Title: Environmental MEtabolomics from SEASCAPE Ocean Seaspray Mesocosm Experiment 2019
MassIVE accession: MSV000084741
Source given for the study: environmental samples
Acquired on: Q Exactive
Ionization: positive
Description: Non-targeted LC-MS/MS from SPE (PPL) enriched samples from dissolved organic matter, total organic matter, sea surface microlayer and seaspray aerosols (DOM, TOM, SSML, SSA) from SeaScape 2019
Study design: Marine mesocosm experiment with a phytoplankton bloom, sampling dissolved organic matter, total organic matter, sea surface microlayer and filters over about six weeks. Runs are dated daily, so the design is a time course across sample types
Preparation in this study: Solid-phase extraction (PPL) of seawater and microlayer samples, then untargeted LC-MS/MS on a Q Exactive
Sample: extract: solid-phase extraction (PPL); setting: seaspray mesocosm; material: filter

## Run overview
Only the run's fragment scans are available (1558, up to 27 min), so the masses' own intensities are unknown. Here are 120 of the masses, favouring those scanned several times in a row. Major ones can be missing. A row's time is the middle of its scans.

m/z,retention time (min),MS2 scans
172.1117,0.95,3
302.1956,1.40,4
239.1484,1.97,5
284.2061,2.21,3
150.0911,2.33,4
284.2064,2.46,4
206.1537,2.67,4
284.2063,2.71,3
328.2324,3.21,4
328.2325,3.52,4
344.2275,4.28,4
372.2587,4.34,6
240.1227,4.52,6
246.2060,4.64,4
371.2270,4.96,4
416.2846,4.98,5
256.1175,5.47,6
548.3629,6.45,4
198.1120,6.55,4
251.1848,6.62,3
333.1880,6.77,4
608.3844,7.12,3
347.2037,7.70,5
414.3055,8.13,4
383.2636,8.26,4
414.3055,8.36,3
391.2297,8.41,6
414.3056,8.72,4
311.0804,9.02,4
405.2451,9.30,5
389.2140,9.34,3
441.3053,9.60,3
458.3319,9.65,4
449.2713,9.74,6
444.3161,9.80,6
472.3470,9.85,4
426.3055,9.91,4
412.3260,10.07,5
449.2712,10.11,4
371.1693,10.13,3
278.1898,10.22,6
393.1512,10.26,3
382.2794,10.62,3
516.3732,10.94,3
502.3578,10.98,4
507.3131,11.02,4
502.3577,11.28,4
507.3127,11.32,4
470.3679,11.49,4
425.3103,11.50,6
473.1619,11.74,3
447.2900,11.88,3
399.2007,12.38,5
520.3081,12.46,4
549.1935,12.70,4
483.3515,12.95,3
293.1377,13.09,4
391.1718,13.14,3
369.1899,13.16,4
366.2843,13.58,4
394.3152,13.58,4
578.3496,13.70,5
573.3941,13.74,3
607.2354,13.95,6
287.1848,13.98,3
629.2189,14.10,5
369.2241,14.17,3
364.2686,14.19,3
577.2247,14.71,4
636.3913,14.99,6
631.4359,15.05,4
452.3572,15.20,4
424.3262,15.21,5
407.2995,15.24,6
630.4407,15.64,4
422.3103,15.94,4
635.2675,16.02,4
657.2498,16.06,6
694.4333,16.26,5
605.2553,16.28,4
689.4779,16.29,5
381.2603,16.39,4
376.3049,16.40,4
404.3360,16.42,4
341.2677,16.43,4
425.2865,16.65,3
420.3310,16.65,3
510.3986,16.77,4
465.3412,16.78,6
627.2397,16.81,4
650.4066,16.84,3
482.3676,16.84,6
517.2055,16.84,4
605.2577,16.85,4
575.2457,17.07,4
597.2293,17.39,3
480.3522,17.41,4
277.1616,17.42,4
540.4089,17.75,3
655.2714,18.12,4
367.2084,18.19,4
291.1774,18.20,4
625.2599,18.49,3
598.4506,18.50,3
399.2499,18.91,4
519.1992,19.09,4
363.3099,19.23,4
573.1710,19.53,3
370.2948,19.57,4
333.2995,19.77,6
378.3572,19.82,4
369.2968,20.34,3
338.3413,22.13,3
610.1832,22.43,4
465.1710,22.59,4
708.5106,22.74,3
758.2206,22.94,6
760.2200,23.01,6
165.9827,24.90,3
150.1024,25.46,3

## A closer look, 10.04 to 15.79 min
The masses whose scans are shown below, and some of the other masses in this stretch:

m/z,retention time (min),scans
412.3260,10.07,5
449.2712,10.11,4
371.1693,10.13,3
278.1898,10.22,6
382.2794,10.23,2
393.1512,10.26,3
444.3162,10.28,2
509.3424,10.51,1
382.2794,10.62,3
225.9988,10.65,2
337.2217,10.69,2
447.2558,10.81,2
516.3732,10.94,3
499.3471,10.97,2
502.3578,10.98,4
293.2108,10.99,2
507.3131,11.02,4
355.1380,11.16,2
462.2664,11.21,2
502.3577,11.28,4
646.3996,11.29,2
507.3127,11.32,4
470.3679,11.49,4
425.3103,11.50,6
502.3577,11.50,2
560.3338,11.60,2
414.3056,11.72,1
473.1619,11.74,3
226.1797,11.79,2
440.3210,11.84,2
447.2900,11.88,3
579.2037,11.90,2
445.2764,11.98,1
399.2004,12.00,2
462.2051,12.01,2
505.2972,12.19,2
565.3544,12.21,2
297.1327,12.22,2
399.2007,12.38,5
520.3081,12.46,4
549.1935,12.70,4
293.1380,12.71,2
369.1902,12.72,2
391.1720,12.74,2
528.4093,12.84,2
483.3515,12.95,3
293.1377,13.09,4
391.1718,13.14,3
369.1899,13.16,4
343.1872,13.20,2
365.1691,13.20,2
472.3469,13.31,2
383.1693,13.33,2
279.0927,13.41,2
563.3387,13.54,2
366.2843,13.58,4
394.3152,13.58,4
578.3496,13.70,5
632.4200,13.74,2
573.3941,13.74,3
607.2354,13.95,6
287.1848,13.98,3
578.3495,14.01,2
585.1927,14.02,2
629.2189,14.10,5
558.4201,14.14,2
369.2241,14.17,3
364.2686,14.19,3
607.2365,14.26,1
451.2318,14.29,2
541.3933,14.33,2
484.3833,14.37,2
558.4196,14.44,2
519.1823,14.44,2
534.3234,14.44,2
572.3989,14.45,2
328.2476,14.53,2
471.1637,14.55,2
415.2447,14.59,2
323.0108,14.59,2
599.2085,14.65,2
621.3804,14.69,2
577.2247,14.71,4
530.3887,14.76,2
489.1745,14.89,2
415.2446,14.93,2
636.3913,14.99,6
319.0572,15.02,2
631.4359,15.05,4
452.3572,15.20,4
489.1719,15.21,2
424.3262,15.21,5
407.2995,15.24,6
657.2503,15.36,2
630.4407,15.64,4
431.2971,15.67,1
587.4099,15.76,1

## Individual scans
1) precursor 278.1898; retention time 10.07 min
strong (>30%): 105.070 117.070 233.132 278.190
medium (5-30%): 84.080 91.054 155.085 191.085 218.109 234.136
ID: [M+H]+ of Amitriptyline (C20H23N); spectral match. CN(C)CCC=C1c2ccccc2CCc2ccccc21. (Benzenoids > Dibenzocycloheptenes).
Peak assignments: 84.080 C5H10N+ | 91.054 C7H7+ benzyl/tropylium | 105.070 C8H9+ | 117.070 C9H9+ | 155.085 C12H11+ | 191.085 C15H11+ loss of C5H13N | 233.132 C18H17+ loss of C2H7N | 278.190 precursor

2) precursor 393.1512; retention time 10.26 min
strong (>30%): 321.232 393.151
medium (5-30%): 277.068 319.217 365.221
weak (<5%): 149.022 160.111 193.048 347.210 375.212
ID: Ion formula probably C18H26NaO8+. This scan alone may not settle the call.

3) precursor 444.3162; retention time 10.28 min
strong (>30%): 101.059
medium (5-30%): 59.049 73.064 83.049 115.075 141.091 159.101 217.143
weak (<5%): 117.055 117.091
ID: C20H46NO9+; most likely C20H42O9 as [M+NH4]+. No structure assigned. Likely class: Organooxygen compounds.
Peak assignments: 59.049 C3H7O+ | 73.064 C4H9O+ | 83.049 C5H7O+ | 101.059 C5H9O2+ | 115.075 C6H11O2+ | 117.055 C5H9O3+ | 117.091 C6H13O2+ | 141.091 C8H13O2+ | 159.101 C8H15O3+ | 217.143 C11H21O4+

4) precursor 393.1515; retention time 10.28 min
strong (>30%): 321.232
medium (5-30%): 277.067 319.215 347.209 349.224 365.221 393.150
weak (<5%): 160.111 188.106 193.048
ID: Ion formula probably C18H26NaO8+. This scan alone may not settle the call.

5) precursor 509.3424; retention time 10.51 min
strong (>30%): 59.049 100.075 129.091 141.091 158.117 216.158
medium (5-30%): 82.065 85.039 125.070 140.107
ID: Candidate ion formulas, none certain: C24H49N2O9+ 0.59. Under C24H49N2O9+: fragments: 216.158 C11H22NO3+, 158.117 C8H16NO2+, 141.091 C8H13O2+, 140.107 C8H14NO+, 129.091 C7H13O2+, 125.070 C6H9N2O+, 100.075 C5H10NO+, 85.039 C3H5N2O+, 82.065 C5H8N+, 59.049 C3H7O+. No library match.

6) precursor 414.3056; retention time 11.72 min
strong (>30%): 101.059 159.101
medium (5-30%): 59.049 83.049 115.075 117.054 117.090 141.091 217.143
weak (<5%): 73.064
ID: Ion formula probably C19H44NO8+.
Peak assignments: 59.049 C3H7O+ | 73.064 C4H9O+ | 83.049 C5H7O+ | 101.059 C5H9O2+ | 115.075 C6H11O2+ | 117.054 C5H9O3+ | 117.090 C6H13O2+ | 141.091 C8H13O2+ | 159.101 C8H15O3+ | 217.143 C11H21O4+

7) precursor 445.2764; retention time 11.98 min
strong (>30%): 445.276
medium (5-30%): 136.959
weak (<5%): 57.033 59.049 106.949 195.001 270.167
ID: The ion is C21H42NaO8+. This ion alone may not settle the call.

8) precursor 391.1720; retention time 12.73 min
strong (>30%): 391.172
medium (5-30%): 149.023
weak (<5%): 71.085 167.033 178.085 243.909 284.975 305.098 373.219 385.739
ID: Ion formula probably C19H28NaO7+.
Peak assignments: 71.085 C5H11+ | 149.023 C8H5O3+ | 305.098 C14H18NaO6+ loss of C5H10O | 391.172 precursor

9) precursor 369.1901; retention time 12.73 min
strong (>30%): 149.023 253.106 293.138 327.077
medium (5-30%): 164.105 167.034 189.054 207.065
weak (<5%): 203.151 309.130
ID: C19H29O7+; most likely C19H28O7 as [M+H]+. No structure assigned.
Peak assignments: 149.023 C8H5O3+ | 167.034 C8H7O4+ | 189.054 C11H9O3+ | 207.065 C11H11O4+ | 253.106 C13H17O5+ | 293.138 C16H21O5+ loss of C3H8O2

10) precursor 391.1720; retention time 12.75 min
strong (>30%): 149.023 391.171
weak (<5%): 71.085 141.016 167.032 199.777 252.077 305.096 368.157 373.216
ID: Appears at about the same time as scan 9, and together they fit one molecule, C19H28O7, as [M+H]+ there and [M+Na]+ here. The ion is then C19H28NaO7+.
Peak assignments: 149.023 C8H5O3+ | 167.032 C8H7O4+ | 391.171 precursor

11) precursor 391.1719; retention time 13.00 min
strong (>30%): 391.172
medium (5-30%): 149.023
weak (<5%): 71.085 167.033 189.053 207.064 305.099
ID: Ion formula probably C19H28NaO7+.
Peak assignments: 149.023 C8H5O3+ | 189.053 C11H9O3+ | 305.099 C14H18NaO6+ loss of C5H10O | 391.172 precursor

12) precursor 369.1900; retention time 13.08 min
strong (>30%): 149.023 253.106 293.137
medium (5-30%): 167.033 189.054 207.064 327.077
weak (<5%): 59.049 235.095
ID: C19H29O7+; most likely C19H28O7 as [M+H]+. No structure assigned.
Peak assignments: 149.023 C8H5O3+ | 167.033 C8H7O4+ | 189.054 C11H9O3+ | 207.064 C11H11O4+ | 253.106 C13H17O5+ | 293.137 C16H21O5+ loss of C3H8O2

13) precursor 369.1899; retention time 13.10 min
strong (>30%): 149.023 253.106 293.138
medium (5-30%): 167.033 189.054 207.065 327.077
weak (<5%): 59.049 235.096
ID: C19H29O7+; most likely C19H28O7 as [M+H]+. No structure assigned.
Peak assignments: 149.023 C8H5O3+ | 167.033 C8H7O4+ | 189.054 C11H9O3+ | 207.065 C11H11O4+ | 253.106 C13H17O5+ | 293.138 C16H21O5+ loss of C3H8O2

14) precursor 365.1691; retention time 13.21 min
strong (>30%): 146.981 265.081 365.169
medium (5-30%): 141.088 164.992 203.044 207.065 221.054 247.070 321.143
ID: Likely bis(2-butoxyethyl) 2-hydroxyethyl phosphate, CCCCOCCOP(=O)(OCCO)OCCOCCCC (C14H31O7P, [M+Na]+). Likely class: Organic phosphoric acids and derivatives.
Peak assignments: 141.088 C6H14NaO2+ | 146.981 C2H5NaO4P+ | 164.992 C2H7NaO5P+ | 203.044 C6H13NaO4P+ | 221.054 C6H15NaO5P+ | 247.070 C8H17NaO5P+ | 265.081 C8H19NaO6P+ | 321.143 C12H27NaO6P+ loss of C2H4O | 365.169 precursor
Candidates for C14H31O7P [M+Na]+, with the chance of each: 74% bis(2-butoxyethyl) 2-hydroxyethyl phosphate, CCCCOCCOP(=O)(OCCO)OCCOCCCC | 26% not listed

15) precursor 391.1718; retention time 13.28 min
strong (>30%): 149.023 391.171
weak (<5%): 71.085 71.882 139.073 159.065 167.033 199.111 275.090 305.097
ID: Elutes with scan 12, and the two masses fit one molecule, C19H28O7, as [M+H]+ there and [M+Na]+ here. The ion is then C19H28NaO7+.
Peak assignments: 139.073 C6H12NaO2+ | 149.023 C8H5O3+ | 159.065 C7H11O4+ | 391.171 precursor

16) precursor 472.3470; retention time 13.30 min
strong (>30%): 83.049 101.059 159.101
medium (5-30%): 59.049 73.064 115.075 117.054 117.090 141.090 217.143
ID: Ion formula probably C22H50NO9+.
Peak assignments: 59.049 C3H7O+ | 73.064 C4H9O+ | 83.049 C5H7O+ | 101.059 C5H9O2+ | 115.075 C6H11O2+ | 117.054 C5H9O3+ | 117.090 C6H13O2+ | 141.090 C8H13O2+ | 159.101 C8H15O3+ | 217.143 C11H21O4+

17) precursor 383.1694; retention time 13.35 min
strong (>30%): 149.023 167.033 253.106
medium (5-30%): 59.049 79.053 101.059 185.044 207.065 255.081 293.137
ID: C19H27O8+; most likely C19H26O8 as [M+H]+. No structure assigned. Likely class: Benzene and substituted derivatives.
Peak assignments: 59.049 C3H7O+ | 79.053 C6H7+ | 101.059 C5H9O2+ | 149.023 C8H5O3+ | 167.033 C8H7O4+ | 185.044 C8H9O5+ | 207.065 C11H11O4+ | 253.106 C13H17O5+ | 293.137 C16H21O5+ loss of C3H6O3

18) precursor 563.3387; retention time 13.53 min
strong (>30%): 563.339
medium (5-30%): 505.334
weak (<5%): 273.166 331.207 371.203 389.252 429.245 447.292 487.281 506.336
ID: C26H52NaO11+; most likely C26H52O11 as [M+Na]+. No structure assigned.
Peak assignments: 273.166 C12H26NaO5+ | 371.203 C17H32NaO7+ | 389.252 C20H37O7+ | 429.245 C20H38NaO8+ | 447.292 C21H44NaO8+ | 505.334 C24H50NaO9+ loss of C2H2O2 | 563.339 precursor
Candidates for C26H52O11 [M+Na]+, with the chance of each: 9% CC(O)COC(C)COC(C)COC(C)COC(C)COC(C)COC(C)COC(C)COCC(=O)O (in silico) | 6% CC(CO)OCC(C)OCC(C)OCC(C)OCC(C)OCC(C)OCC(C)OCC(C)OCC(=O)O (in silico) | 85% not listed

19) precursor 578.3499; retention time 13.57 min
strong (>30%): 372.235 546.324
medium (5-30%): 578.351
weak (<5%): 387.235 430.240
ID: Losses from the precursor: CH4O to 546.324. Candidate ion formulas, none certain: C32H52NO6S+ 0.16. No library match.

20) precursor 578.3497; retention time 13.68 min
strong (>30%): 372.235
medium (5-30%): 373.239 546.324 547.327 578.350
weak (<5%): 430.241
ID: Ion formula probably C26H53NNaO11+. This ion alone may not settle the call.
Peak assignments: 372.235 C17H35NNaO6+ | 546.324 C25H49NNaO10+ loss of CH4O | 578.350 precursor

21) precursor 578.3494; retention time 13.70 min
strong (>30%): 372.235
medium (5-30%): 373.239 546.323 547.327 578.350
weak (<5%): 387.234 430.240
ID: Ion formula probably C26H53NNaO11+. This ion alone may not settle the call.
Peak assignments: 372.235 C17H35NNaO6+ | 546.323 C25H49NNaO10+ loss of CH4O | 578.350 precursor

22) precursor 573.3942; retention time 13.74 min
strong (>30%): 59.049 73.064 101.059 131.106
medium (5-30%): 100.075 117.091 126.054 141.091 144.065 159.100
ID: Small ions: 144.065 C6H10NO3+, 141.091 C8H13O2+, 131.106 C7H15O2+, 117.091 C6H13O2+, 101.059 C5H9O2+, 100.075 C5H10NO+, 73.064 C4H9O+, 59.049 C3H7O+. No formula scored well. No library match.

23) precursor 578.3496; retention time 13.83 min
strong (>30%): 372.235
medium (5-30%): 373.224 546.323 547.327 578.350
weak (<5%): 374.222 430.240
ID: Ion formula probably C26H53NNaO11+. This ion alone may not settle the call.
Peak assignments: 372.235 C17H35NNaO6+ | 546.323 C25H49NNaO10+ loss of CH4O | 578.350 precursor

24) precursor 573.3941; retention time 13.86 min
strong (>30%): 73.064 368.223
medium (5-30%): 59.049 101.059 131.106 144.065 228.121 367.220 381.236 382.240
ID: Ion formula probably C26H57N2O11+. This ion alone may not settle the call.
Peak assignments: 59.049 C3H7O+ | 73.064 C4H9O+ | 101.059 C5H9O2+ | 131.106 C7H15O2+ | 144.065 C6H10NO3+

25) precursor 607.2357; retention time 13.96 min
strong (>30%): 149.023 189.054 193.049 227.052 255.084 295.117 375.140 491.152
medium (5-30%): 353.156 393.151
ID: C28H40NaO13+; most likely C28H40O13 as [M+Na]+. No structure assigned.
Peak assignments: 149.023 C8H5O3+ | 189.054 C11H9O3+ | 193.049 C10H9O4+ | 227.052 C8H12NaO6+ | 255.084 C10H16NaO6+ | 295.117 C15H19O6+ | 353.156 C16H26NaO7+ | 375.140 C18H24NaO7+ | 393.151 C18H26NaO8+ | 491.152 C22H28NaO11+

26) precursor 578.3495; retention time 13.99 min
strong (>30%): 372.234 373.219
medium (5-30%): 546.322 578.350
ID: Ion formula probably C26H53NNaO11+. This ion alone may not settle the call.
Peak assignments: 372.234 C17H35NNaO6+ | 373.219 C17H34NaO7+ | 546.322 C25H49NNaO10+ loss of CH4O | 578.350 precursor

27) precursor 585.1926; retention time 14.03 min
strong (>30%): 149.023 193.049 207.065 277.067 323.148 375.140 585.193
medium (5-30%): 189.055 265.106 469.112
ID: Ion formula probably C28H34NaO12+.
Peak assignments: 149.023 C8H5O3+ | 189.055 C11H9O3+ | 193.049 C10H9O4+ | 207.065 C11H11O4+ | 265.106 C14H17O5+ | 277.067 C12H14NaO6+ | 323.148 C17H23O6+ | 375.140 C18H24NaO7+ | 585.193 precursor

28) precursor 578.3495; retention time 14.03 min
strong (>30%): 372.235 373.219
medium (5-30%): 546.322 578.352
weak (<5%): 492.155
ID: Ion formula probably C26H53NNaO11+. This ion alone may not settle the call.
Peak assignments: 372.235 C17H35NNaO6+ | 373.219 C17H34NaO7+ | 546.322 C25H49NNaO10+ loss of CH4O | 578.352 precursor

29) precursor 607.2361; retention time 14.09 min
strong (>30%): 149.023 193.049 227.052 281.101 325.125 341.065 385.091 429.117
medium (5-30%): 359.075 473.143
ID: Ion formula probably C28H40NaO13+. This scan alone may not settle the call.
Peak assignments: 149.023 C8H5O3+ | 193.049 C10H9O4+ | 227.052 C8H12NaO6+ | 281.101 C14H17O6+ | 325.125 C14H22NaO7+

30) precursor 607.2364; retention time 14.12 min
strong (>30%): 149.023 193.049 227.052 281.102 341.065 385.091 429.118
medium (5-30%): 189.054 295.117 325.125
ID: Ion formula probably C28H40NaO13+. This scan alone may not settle the call.
Peak assignments: 149.023 C8H5O3+ | 189.054 C11H9O3+ | 193.049 C10H9O4+ | 227.052 C8H12NaO6+ | 281.102 C14H17O6+ | 295.117 C15H19O6+ | 325.125 C14H22NaO7+

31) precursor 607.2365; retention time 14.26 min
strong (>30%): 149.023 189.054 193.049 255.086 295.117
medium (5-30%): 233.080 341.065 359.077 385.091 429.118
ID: Ion formula probably C30H39O13+. This ion alone may not settle the call.
Peak assignments: 149.023 C8H5O3+ | 189.054 C11H9O3+ | 193.049 C10H9O4+ | 233.080 C13H13O4+ | 255.086 C12H15O6+ | 295.117 C15H19O6+ | 341.065 C18H13O7+ | 385.091 C20H17O8+

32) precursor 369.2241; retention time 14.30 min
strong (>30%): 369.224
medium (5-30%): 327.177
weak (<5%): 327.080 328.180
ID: C18H34NaO6+; most likely C18H34O6 as [M+Na]+. No structure assigned.
Peak assignments: 327.177 C15H28NaO6+ loss of C3H6 | 369.224 precursor

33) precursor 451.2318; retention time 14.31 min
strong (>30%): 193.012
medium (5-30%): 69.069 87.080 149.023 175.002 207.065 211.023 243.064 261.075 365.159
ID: Ion formula probably C24H35O8+.
Peak assignments: 69.069 C5H9+ | 87.080 C5H11O+ | 149.023 C8H5O3+ | 193.012 C9H5O5+ | 207.065 C11H11O4+ | 211.023 C9H7O6+ | 243.064 C14H11O4+ | 261.075 C14H13O5+ | 365.159 C19H25O7+ loss of C5H10O

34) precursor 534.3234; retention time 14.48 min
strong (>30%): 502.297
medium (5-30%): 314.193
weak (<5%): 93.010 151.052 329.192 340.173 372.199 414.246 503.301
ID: Losses from the precursor: CH4O to 502.297. Candidate ion formulas, none certain: C24H49NNaO10+ 0.33. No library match.

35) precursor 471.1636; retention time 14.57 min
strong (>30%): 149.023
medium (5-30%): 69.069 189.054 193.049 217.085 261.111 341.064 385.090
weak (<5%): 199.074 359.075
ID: Ion formula probably C25H27O9+. This ion alone may not settle the call.
Peak assignments: 69.069 C5H9+ | 149.023 C8H5O3+ | 189.054 C11H9O3+ | 193.049 C10H9O4+ | 217.085 C13H13O3+ | 261.111 C15H17O4+ | 341.064 C18H13O7+ | 359.075 C18H15O8+ | 385.090 C20H17O8+ loss of C5H10O

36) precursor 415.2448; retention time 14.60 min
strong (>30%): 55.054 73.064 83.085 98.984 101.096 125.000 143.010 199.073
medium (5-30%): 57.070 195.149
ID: C18H40O8P+; most likely C18H39O8P as [M+H]+. No structure assigned. Likely class: Organic phosphoric acids and derivatives.
Peak assignments: 55.054 C4H7+ | 57.070 C4H9+ | 73.064 C4H9O+ | 83.085 C6H11+ | 98.984 H4O4P+ | 101.096 C6H13O+ | 125.000 C2H6O4P+ | 143.010 C2H8O5P+ | 199.073 C6H16O5P+
Candidates for C18H39O8P [M+H]+, with the chance of each: 20% bis(2-butoxyethyl) 2-(3-hydroxybutoxy)ethyl phosphate, CCCCOCCOP(=O)(OCCOCCCC)OCCOCCC(C)O | 11% bis(2-butoxyethyl) 2-(4-hydroxybutoxy)ethyl phosphate, CCCCOCCOP(=O)(OCCOCCCC)OCCOCCCCO | 3% bis(2-butoxyethyl) 2-(2-hydroxybutoxy)ethyl phosphate, CCCCOCCOP(=O)(OCCOCCCC)OCCOCC(O)CC (in silico) | 3% bis(2-butoxyethyl) 2-(1-hydroxybutoxy)ethyl phosphate, CCCCOCCOP(=O)(OCCOCCCC)OCCOC(O)CCC | 63% not listed

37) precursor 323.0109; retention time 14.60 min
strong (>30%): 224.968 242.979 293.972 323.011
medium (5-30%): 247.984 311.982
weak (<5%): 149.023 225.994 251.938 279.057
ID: Likely inorganic or metal-containing ion.

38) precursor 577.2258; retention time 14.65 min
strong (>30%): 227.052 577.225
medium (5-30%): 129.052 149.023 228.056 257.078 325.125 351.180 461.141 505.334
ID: C27H38NaO12+; most likely C27H38O12 as [M+Na]+. No structure assigned. This scan alone may not settle the call.
Peak assignments: 129.052 C4H10NaO3+ | 149.023 C8H5O3+ | 227.052 C8H12NaO6+ | 257.078 C13H14NaO4+ | 325.125 C14H22NaO7+ | 351.180 C19H27O6+ | 461.141 C21H26NaO10+ | 577.225 precursor

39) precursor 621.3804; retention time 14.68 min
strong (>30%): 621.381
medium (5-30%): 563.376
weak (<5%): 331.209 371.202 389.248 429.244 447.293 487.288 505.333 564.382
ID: Ion formula probably C29H58NaO12+.
Peak assignments: 331.209 C15H32NaO6+ | 371.202 C17H32NaO7+ | 429.244 C20H38NaO8+ | 447.293 C23H43O8+ | 487.288 C23H44NaO9+ | 505.333 C24H50NaO9+ | 621.381 precursor
Candidates for C29H58O12 [M+Na]+, with the chance of each: 9% CC(O)COC(C)COC(C)COC(C)COC(C)COC(C)COC(C)COC(C)COC(C)COCC(=O)O (in silico) | 5% CC(CO)OCC(C)OCC(C)OCC(C)OCC(C)OCC(C)OCC(C)OCC(C)OCC(C)OCC(=O)O (in silico) | 86% not listed

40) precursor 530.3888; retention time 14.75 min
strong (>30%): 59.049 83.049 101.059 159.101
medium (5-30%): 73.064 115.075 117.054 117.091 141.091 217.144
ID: C25H56NO10+; most likely C25H52O10 as [M+NH4]+. No structure assigned.
Peak assignments: 59.049 C3H7O+ | 73.064 C4H9O+ | 83.049 C5H7O+ | 101.059 C5H9O2+ | 115.075 C6H11O2+ | 117.054 C5H9O3+ | 117.091 C6H13O2+ | 141.091 C8H13O2+ | 159.101 C8H15O3+ | 217.144 C11H21O4+

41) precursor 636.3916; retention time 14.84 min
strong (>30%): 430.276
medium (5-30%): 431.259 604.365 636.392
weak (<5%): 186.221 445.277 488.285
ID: Losses from the precursor: CH4O to 604.365. No formula scored well. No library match.

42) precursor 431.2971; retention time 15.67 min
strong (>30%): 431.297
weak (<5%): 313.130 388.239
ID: Ion formula probably C21H44NaO7+. This ion alone may not settle the call.

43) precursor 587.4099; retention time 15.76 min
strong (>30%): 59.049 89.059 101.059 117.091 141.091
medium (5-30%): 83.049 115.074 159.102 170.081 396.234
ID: Small ions: 170.081 C8H12NO3+, 141.091 C8H13O2+, 117.091 C6H13O2+, 101.059 C5H9O2+, 89.059 C4H9O2+, 83.049 C5H7O+, 59.049 C3H7O+. No formula scored well. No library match.

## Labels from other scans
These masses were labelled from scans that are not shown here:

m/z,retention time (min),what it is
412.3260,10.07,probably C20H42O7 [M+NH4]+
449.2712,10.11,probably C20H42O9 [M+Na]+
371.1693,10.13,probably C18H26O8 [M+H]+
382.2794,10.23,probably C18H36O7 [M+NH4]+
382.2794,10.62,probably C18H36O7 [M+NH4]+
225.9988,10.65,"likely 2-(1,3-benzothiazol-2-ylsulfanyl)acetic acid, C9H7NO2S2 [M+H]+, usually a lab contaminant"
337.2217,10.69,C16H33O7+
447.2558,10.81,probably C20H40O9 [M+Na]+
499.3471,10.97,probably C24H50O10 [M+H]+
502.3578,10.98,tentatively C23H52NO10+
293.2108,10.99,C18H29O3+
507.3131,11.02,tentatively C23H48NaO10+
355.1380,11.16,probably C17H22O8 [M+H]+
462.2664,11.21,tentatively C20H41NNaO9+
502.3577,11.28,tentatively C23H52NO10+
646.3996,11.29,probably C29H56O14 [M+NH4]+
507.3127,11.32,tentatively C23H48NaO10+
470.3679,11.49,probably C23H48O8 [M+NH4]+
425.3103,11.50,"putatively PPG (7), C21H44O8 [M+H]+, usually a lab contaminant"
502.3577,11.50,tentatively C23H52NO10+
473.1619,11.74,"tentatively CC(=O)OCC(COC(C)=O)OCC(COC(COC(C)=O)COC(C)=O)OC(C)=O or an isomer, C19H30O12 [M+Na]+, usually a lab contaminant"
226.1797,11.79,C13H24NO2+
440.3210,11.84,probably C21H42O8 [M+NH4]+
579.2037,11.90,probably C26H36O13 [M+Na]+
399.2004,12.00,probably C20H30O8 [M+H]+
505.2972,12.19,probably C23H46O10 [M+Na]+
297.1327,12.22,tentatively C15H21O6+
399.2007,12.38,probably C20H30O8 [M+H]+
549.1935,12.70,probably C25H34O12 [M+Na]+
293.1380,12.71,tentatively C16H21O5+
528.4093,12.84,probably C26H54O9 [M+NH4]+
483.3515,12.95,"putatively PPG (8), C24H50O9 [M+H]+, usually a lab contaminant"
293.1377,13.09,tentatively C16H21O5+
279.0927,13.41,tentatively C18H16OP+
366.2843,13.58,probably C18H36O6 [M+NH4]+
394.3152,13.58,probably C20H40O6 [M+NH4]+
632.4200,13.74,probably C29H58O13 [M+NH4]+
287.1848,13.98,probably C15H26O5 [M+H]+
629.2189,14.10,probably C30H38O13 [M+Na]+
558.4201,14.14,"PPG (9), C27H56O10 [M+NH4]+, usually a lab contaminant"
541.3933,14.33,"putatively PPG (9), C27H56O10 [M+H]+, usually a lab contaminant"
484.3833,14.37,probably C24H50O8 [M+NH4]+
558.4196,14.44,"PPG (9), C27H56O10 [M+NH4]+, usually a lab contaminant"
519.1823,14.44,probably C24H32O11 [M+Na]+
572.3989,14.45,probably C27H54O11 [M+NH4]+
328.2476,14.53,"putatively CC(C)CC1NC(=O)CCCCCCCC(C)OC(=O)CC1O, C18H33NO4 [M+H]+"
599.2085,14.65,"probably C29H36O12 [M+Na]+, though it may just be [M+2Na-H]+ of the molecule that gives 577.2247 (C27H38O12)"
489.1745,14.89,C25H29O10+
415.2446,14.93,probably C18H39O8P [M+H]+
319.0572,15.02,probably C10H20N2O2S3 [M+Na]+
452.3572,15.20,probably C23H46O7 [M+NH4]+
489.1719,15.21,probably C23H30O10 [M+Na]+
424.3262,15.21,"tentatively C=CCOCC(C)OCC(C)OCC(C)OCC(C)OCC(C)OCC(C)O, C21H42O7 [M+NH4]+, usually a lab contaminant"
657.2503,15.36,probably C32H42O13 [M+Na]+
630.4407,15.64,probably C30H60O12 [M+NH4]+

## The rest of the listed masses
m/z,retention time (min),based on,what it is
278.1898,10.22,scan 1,"putatively Amitriptyline, C20H23N [M+H]+"
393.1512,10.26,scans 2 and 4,tentatively C18H26NaO8+
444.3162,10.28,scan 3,probably C20H42O9 [M+NH4]+
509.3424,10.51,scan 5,no label
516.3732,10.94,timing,probably [M+NH4]+ of the molecule that gives 499.3471 (C24H50O10)
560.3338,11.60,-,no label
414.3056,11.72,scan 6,tentatively C19H44NO8+
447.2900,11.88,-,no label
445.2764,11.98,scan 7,probably C21H42NaO8+
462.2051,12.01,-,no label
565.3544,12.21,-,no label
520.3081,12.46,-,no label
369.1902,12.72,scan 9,probably C19H28O7 [M+H]+
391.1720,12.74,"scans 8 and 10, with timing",probably [M+Na]+ of the molecule that gives 369.1902 (C19H28O7)
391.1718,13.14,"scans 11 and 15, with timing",probably [M+Na]+ of the molecule that gives 369.1899 (C19H28O7)
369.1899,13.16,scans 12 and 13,probably C19H28O7 [M+H]+
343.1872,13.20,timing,"probably [M+H]+ of the molecule that gives 365.1691 (likely bis(2-butoxyethyl) 2-hydroxyethyl phosphate), usually a lab contaminant"
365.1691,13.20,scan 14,"likely bis(2-butoxyethyl) 2-hydroxyethyl phosphate, C14H31O7P [M+Na]+, usually a lab contaminant"
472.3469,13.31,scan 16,tentatively C22H50NO9+
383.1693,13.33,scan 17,probably C19H26O8 [M+H]+
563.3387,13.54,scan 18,probably C26H52O11 [M+Na]+
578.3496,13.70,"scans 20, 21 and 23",tentatively C26H53NNaO11+
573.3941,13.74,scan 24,tentatively C26H57N2O11+
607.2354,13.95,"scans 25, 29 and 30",probably C28H40O13 [M+Na]+
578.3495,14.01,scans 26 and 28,tentatively C26H53NNaO11+
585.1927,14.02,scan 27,tentatively C28H34NaO12+
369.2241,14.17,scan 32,probably C18H34O6 [M+Na]+
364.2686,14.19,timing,probably [M+NH4]+ of the molecule that gives 369.2241 (C18H34O6)
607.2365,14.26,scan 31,tentatively C30H39O13+
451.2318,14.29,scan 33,tentatively C24H35O8+
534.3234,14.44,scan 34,no label
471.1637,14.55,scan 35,tentatively C25H27O9+
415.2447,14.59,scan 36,probably C18H39O8P [M+H]+
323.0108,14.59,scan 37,probably an inorganic or metal-containing ion
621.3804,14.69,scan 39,tentatively C29H58NaO12+
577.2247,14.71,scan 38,probably C27H38O12 [M+Na]+
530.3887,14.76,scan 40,probably C25H52O10 [M+NH4]+
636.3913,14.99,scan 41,no label
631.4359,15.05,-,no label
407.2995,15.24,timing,"probably [M+H]+ of the molecule that gives 424.3262 (tentatively C=CCOCC(C)OCC(C)OCC(C)OCC(C)OCC(C)OCC(C)O), usually a lab contaminant"
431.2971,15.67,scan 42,tentatively C21H44NaO7+
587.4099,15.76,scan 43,no label

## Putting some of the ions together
- At 10.97 min, 2 masses probably come from one molecule, C24H50O10: 499.3471 [M+H]+ and 516.3732 [M+NH4]+.
- At 12.72 min, 2 masses probably come from one molecule, C19H28O7: 369.1902 [M+H]+ and 391.1720 [M+Na]+.
- At 13.16 min, 2 masses probably come from one molecule, C19H28O7: 369.1899 [M+H]+ and 391.1718 [M+Na]+.
- At 13.20 min, 2 masses probably come from one molecule, likely bis(2-butoxyethyl) 2-hydroxyethyl phosphate (C14H31O7P), usually a lab contaminant: 365.1691 [M+Na]+ and 343.1872 [M+H]+.
- At 14.17 min, 2 masses probably come from one molecule, C18H34O6: 369.2241 [M+Na]+ and 364.2686 [M+NH4]+.
- At 15.21 min, 2 masses probably come from one molecule, tentatively C=CCOCC(C)OCC(C)OCC(C)OCC(C)OCC(C)OCC(C)O (C21H42O7), usually a lab contaminant: 424.3262 [M+NH4]+ and 407.2995 [M+H]+.